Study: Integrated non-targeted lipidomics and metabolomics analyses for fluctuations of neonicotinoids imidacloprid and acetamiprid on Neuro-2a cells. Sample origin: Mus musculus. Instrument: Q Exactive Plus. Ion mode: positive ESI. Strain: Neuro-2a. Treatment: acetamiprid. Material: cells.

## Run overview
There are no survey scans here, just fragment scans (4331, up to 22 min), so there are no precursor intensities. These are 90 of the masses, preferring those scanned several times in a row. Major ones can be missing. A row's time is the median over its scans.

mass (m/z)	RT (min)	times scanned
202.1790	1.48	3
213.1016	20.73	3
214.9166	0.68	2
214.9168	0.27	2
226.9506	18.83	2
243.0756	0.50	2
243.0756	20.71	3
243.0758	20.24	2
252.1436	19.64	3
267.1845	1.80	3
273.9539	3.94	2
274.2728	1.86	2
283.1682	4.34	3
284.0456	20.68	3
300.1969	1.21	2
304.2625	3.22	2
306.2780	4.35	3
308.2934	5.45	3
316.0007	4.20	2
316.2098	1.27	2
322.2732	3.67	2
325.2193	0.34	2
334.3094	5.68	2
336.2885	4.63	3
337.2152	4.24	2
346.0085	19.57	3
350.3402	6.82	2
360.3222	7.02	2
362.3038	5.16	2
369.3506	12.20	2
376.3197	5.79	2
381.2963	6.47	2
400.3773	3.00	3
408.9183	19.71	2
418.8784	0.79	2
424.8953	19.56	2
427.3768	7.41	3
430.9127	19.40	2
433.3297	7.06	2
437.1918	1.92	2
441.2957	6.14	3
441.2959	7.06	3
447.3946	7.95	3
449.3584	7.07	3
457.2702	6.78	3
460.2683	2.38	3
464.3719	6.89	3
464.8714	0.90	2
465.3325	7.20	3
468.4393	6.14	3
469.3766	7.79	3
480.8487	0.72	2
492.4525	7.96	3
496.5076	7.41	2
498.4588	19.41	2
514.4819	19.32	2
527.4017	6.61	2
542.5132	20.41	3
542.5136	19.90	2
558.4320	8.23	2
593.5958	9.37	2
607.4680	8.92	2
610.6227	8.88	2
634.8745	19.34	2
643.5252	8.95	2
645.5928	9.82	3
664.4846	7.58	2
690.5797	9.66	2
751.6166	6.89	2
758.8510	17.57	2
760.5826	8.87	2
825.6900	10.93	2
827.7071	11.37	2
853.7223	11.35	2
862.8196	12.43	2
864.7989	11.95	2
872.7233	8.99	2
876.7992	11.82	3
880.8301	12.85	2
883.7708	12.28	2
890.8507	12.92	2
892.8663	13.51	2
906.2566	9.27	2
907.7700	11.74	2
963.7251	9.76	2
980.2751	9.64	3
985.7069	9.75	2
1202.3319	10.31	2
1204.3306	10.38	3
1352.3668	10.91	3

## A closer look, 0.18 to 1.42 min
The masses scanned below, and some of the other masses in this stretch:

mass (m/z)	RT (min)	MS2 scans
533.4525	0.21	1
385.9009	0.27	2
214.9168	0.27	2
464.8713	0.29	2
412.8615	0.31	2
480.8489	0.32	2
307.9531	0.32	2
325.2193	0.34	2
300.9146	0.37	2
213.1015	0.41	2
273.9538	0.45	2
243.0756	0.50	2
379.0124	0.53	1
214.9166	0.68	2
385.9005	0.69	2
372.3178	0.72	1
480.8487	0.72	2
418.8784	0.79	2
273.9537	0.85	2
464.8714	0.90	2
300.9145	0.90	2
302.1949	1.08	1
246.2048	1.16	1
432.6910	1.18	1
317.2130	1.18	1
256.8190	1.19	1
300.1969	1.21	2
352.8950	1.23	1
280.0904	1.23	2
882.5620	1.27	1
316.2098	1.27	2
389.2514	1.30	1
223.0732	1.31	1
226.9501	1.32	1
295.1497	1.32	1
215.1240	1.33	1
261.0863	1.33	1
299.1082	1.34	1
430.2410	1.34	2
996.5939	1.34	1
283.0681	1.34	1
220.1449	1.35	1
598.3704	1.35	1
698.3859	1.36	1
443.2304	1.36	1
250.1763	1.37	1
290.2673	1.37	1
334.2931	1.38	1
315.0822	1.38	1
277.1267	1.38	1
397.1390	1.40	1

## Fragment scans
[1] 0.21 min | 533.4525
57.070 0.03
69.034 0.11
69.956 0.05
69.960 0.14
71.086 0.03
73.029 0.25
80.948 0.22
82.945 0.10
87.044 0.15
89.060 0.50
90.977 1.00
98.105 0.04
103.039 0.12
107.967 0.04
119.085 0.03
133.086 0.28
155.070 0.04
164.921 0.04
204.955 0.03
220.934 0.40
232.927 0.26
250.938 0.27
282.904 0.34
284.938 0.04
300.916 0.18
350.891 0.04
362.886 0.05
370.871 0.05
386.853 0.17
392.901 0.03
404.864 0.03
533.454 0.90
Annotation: Ion formula C32H62NaO4+; adduct and structure open. Another ion of the same compound would help confirm this. Some main peaks are unassigned, so the spectrum may be mixed.

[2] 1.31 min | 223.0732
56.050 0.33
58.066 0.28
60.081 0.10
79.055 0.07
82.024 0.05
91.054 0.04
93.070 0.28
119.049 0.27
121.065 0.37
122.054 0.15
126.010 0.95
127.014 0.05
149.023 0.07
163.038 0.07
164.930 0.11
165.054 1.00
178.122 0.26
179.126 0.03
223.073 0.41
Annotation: Low-mass fragments fit 121.065 C8H9O+, 93.070 C7H9+, 79.055 C6H7+, 58.066 C3H8N+, 56.050 C3H6N+. No confident formula. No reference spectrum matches.

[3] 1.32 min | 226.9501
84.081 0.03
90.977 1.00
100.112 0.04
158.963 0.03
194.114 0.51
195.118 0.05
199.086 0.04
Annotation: Reads as salt cluster ion. This scan alone may not settle the call. Estimated probability 0.95.

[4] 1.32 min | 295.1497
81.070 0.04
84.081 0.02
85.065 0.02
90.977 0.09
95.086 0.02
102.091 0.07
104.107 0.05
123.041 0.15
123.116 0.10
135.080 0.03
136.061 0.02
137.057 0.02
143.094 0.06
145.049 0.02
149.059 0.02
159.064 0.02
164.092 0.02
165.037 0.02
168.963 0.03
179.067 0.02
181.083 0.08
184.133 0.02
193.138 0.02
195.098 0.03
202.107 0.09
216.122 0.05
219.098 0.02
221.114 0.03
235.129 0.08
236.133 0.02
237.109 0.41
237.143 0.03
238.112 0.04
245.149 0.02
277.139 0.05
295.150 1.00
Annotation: Losses from the precursor: H2O to 277.139, C2H4O2 to 235.129. Low-mass fragments fit 104.107 C5H14NO+, 102.091 C5H12NO+, 81.070 C6H9+. No confident formula. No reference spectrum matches.

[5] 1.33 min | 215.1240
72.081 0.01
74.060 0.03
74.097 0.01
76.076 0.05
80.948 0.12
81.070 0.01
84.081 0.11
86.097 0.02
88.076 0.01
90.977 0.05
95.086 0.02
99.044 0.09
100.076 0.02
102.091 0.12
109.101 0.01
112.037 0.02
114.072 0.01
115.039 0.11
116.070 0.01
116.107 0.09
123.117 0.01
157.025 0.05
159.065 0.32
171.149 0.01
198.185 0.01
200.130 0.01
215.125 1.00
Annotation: Low-mass fragments fit 76.076 C3H10NO+. No confident formula. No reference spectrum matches.

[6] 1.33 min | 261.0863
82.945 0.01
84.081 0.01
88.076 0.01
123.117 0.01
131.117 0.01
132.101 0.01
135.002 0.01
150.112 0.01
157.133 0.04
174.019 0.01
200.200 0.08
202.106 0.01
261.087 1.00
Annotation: Best ion formula, uncertain: C8H18N2NaO4S+. Estimated probability 0.84.
Peak formulas, by exact mass:
- 84.081 = C5H10N+
- 88.076 = C4H10NO+
- 131.117 = C6H15N2O+
- 132.101 = C6H14NO2+
- 150.112 = C6H16NO3+
- 157.133 = C8H17N2O+
- 174.019 = C4H9NNaO3S+ loss of C4H9NO
- 261.087 = C8H18N2NaO4S+ (precursor)

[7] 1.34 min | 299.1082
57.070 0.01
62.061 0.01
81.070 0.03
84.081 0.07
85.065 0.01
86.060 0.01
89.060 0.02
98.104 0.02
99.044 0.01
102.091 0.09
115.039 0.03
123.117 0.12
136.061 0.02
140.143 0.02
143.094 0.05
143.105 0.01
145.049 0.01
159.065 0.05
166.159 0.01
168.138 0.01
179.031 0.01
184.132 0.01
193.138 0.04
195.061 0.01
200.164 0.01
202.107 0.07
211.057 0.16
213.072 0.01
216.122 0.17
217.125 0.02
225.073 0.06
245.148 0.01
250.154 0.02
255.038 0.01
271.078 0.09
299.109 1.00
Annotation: Losses from the precursor: C2H4 to 271.078. Low-mass fragments fit 99.044 C5H7O2+, 89.060 C4H9O2+, 86.060 C4H8NO+, 85.065 C5H9O+, 84.081 C5H10N+, 81.070 C6H9+, 62.061 C2H8NO+, 57.070 C4H9+. Possible markers: 84.081 (lysine or pipecolate immonium). No confident formula. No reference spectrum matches.

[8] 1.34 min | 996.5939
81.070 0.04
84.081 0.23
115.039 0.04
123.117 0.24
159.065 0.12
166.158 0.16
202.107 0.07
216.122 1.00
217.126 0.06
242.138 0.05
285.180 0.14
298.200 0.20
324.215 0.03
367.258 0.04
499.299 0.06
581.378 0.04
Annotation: Low-mass fragments fit 166.158 C11H20N+, 84.081 C5H10N+. Possible markers: 84.081 (lysine or pipecolate immonium). No confident formula. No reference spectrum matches.

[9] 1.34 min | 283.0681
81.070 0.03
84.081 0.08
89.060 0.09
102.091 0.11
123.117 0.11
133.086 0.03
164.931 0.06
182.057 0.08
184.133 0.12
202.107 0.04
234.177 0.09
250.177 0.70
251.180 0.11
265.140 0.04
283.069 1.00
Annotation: Low-mass fragments fit 102.091 C5H12NO+, 89.060 C4H9O2+, 84.081 C5H10N+. No confident formula. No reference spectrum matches.

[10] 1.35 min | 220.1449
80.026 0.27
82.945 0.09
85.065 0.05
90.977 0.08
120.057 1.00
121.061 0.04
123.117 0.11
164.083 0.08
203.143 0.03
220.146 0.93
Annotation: Ion C11H23ClNO+, likely [M+H]+ of C11H22ClNO; structure open. Estimated probability 0.78. Class: Piperidines.
Peak formulas, by exact mass:
- 80.026 = C2H7ClN+
- 85.065 = C5H9O+
- 120.057 = C5H11ClN+
- 164.083 = C7H15ClNO+ loss of C4H8
- 220.146 = C11H23ClNO+ (precursor)
Candidates for C11H22ClNO [M+H]+, with the chance of each:
- CC1(C)CC(O)CC(C)(C)N1CCCl (in silico) (18%)
- none of these (82%)

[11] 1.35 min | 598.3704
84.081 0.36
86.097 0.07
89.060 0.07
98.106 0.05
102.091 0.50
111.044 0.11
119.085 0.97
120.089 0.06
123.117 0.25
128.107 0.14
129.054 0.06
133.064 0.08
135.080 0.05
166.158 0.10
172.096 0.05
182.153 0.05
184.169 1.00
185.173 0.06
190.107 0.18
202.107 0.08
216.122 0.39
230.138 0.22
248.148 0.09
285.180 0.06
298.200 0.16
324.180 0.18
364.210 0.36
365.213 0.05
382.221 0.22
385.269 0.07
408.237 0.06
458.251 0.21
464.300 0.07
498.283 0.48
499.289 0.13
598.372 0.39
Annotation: Ranked ion formulas (unconfirmed): C35H52NO7+, score 0.50. If C35H52NO7+: assigned product ions: 498.283 C29H40NO6+, 464.300 C26H42NO6+, 458.251 C26H36NO6+, 408.237 C22H34NO6+, 382.221 C20H32NO6+, 364.210 C20H30NO5+, 324.180 C17H26NO5+, 298.200 C16H28NO4+, 230.138 C11H20NO4+, 216.122 C10H18NO4+, 202.107 C9H16NO4+, 190.107 C8H16NO4+, 184.169 C11H22NO+, 182.153 C11H20NO+, 172.096 C8H14NO3+, 166.158 C11H20N+, 135.080 C9H11O+, 133.064 C9H9O+, 129.054 C6H9O3+, 128.107 C7H14NO+, 119.085 C9H11+, 111.044 C6H7O2+, 102.091 C5H12NO+, 86.097 C5H12N+, 84.081 C5H10N+. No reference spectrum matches.

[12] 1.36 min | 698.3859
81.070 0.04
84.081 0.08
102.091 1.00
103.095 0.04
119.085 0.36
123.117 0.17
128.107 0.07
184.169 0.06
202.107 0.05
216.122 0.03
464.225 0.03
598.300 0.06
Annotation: Low-mass fragments fit 128.107 C7H14NO+, 119.085 C9H11+, 102.091 C5H12NO+, 84.081 C5H10N+. Ranked ion formulas (unconfirmed): C39H56NO10+, score 0.23. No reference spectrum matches.

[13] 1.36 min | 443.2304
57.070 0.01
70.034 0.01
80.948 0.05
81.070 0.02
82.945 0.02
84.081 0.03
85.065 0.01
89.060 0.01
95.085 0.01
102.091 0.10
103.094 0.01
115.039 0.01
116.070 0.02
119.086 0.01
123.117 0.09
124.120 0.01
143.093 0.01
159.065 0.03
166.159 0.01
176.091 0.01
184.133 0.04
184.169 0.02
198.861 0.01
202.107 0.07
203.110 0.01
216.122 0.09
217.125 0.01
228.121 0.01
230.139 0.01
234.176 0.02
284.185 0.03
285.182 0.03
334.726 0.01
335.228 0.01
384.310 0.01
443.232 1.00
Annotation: Low-mass fragments fit 166.159 C11H20N+, 119.086 C9H11+, 116.070 C5H10NO2+, 115.039 C5H7O3+, 102.091 C5H12NO+, 95.085 C7H11+, 89.060 C4H9O2+, 85.065 C5H9O+, 84.081 C5H10N+, 81.070 C6H9+, 57.070 C4H9+. Possible markers: 84.081 (lysine or pipecolate immonium). Ranked ion formulas (unconfirmed): C20H35N4O5S+, score 0.09. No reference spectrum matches.

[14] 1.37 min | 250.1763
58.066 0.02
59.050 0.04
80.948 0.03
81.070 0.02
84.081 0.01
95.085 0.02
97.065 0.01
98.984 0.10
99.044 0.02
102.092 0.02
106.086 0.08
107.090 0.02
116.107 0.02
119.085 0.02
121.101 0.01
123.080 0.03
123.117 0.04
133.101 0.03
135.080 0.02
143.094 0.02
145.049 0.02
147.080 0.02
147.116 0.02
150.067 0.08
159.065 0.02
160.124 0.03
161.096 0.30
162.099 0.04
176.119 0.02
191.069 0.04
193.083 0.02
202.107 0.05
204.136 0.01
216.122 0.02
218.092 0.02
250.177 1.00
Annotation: Ion formula C13H25NNaO2+; adduct and structure open. Another ion of the same compound would help confirm this.

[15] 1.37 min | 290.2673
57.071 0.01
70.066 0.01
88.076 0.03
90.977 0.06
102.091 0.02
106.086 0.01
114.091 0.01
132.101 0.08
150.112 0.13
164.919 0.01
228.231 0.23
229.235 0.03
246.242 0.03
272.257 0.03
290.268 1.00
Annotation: Tentatively decyl-tris(2-hydroxyethyl)azanium, CCCCCCCCCC[N+](CCO)(CCO)CCO or a related isomer (C16H36NO3, [M]+). Estimated probability 0.53.
Peak formulas, by exact mass:
- 88.076 = C4H10NO+
- 102.091 = C5H12NO+
- 114.091 = C6H12NO+
- 132.101 = C6H14NO2+
- 150.112 = C6H16NO3+
- 228.231 = C14H30NO+ loss of C2H6O2
- 246.242 = C14H32NO2+ loss of C2H4O
- 272.257 = C16H34NO2+ loss of H2O
- 290.268 = C16H36NO3+ (precursor)

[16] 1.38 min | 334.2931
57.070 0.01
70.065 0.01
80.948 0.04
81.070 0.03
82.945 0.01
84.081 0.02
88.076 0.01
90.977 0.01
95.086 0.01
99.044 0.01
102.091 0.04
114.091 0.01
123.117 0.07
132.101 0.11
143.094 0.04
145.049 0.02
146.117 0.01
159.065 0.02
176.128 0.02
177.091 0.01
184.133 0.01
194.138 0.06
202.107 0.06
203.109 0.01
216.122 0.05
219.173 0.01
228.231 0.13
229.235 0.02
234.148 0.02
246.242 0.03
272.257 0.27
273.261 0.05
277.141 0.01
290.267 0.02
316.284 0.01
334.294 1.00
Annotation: Best ion formula, uncertain: C18H40NO4+. Estimated probability 0.66.
Peak formulas, by exact mass:
- 81.070 = C6H9+
- 84.081 = C5H10N+
- 88.076 = C4H10NO+
- 95.086 = C7H11+
- 99.044 = C5H7O2+
- 102.091 = C5H12NO+
- 114.091 = C6H12NO+
- 132.101 = C6H14NO2+
- 146.117 = C7H16NO2+
- 176.128 = C8H18NO3+
- 194.138 = C8H20NO4+
- 228.231 = C14H30NO+
- 246.242 = C14H32NO2+ loss of C4H8O2
- 272.257 = C16H34NO2+ loss of C2H6O2
- 334.294 = C18H40NO4+ (precursor)
Candidates for C18H40NO4 [M]+, with the chance of each:
- CCCCCCCCCC[N+](CCO)(CCO)CCOCCO (in silico) (12%)
- none of these (88%)

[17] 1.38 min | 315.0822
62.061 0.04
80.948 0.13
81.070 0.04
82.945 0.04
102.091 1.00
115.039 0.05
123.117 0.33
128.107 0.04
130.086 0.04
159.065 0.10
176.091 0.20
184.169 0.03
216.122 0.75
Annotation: Best ion formula, uncertain: C12H20KO7+. Another ion of the same compound would help confirm this.

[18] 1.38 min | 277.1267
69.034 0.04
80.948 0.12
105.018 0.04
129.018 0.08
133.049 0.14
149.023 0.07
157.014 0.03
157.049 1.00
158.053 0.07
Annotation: C12H20O7, seen as [M+H]+; assigned to Triethyl citrate, CCOC(=O)CC(O)(CC(=O)OCC)C(=O)OCC. Estimated probability 0.91. Class: Carboxylic acids and derivatives.
Peak formulas, by exact mass:
- 69.034 = C4H5O+
- 105.018 = C3H5O4+
- 129.018 = C5H5O4+
- 133.049 = C5H9O4+
- 149.023 = C8H5O3+
- 157.049 = C7H9O4+
Candidates for C12H20O7 [M+H]+, with the chance of each:
- Triethyl citrate, CCOC(=O)CC(O)(CC(=O)OCC)C(=O)OCC (91%)
- none of these (9%)

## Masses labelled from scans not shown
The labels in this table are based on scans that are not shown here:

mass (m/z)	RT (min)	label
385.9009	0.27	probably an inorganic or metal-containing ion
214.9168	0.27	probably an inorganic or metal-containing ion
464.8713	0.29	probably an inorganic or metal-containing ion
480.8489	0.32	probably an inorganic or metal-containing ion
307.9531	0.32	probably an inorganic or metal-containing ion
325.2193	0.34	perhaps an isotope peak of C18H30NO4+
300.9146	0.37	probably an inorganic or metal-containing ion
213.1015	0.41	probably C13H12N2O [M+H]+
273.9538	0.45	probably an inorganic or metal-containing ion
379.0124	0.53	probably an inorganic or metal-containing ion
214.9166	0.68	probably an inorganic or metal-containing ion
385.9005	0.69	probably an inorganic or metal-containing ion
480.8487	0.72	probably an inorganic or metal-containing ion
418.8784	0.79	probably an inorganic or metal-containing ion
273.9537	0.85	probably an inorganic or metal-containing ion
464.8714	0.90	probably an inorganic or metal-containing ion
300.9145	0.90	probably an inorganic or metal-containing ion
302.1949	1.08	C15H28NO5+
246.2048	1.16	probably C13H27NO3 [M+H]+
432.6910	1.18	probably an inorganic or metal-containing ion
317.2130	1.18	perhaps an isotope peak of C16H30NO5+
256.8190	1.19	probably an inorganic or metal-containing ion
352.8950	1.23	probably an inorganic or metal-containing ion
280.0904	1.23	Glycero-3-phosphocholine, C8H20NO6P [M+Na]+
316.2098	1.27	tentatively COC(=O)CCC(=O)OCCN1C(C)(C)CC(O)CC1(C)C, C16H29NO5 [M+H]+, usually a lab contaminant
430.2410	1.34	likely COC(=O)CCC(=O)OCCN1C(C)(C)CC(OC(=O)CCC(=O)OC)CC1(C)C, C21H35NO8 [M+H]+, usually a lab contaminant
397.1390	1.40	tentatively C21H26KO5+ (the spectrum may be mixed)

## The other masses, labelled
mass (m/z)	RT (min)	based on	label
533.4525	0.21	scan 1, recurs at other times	probably C32H62NaO4+ (the spectrum may be mixed) (perhaps background, or a peak's tail)
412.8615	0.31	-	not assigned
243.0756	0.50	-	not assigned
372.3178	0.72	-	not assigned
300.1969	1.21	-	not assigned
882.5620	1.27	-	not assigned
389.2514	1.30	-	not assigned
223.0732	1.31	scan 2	not assigned
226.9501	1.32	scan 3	probably a salt cluster ion
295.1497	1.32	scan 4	not assigned
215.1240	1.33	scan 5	not assigned
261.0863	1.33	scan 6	tentatively C8H18N2NaO4S+
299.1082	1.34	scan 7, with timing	probably [M+Na]+ of the molecule that gives 277.1267 (Triethyl citrate), usually a lab contaminant
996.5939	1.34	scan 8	not assigned
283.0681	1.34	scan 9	not assigned
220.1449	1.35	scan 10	probably C11H22ClNO [M+H]+
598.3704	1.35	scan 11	not assigned
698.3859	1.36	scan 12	not assigned
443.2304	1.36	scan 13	not assigned
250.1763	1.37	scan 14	probably C13H25NNaO2+
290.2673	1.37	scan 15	tentatively decyl-tris(2-hydroxyethyl)azanium or an isomer, C16H36NO3 [M]+, usually a lab contaminant
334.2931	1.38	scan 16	tentatively C18H40NO4+
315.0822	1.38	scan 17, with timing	probably [M+K]+ of the molecule that gives 277.1267 (Triethyl citrate), usually a lab contaminant
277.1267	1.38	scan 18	Triethyl citrate, C12H20O7 [M+H]+, usually a lab contaminant

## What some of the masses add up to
- At 1.38 min, 3 masses probably come from one molecule, Triethyl citrate (C12H20O7), usually a lab contaminant: 277.1267 [M+H]+, 299.1082 [M+Na]+ and 315.0822 [M+K]+.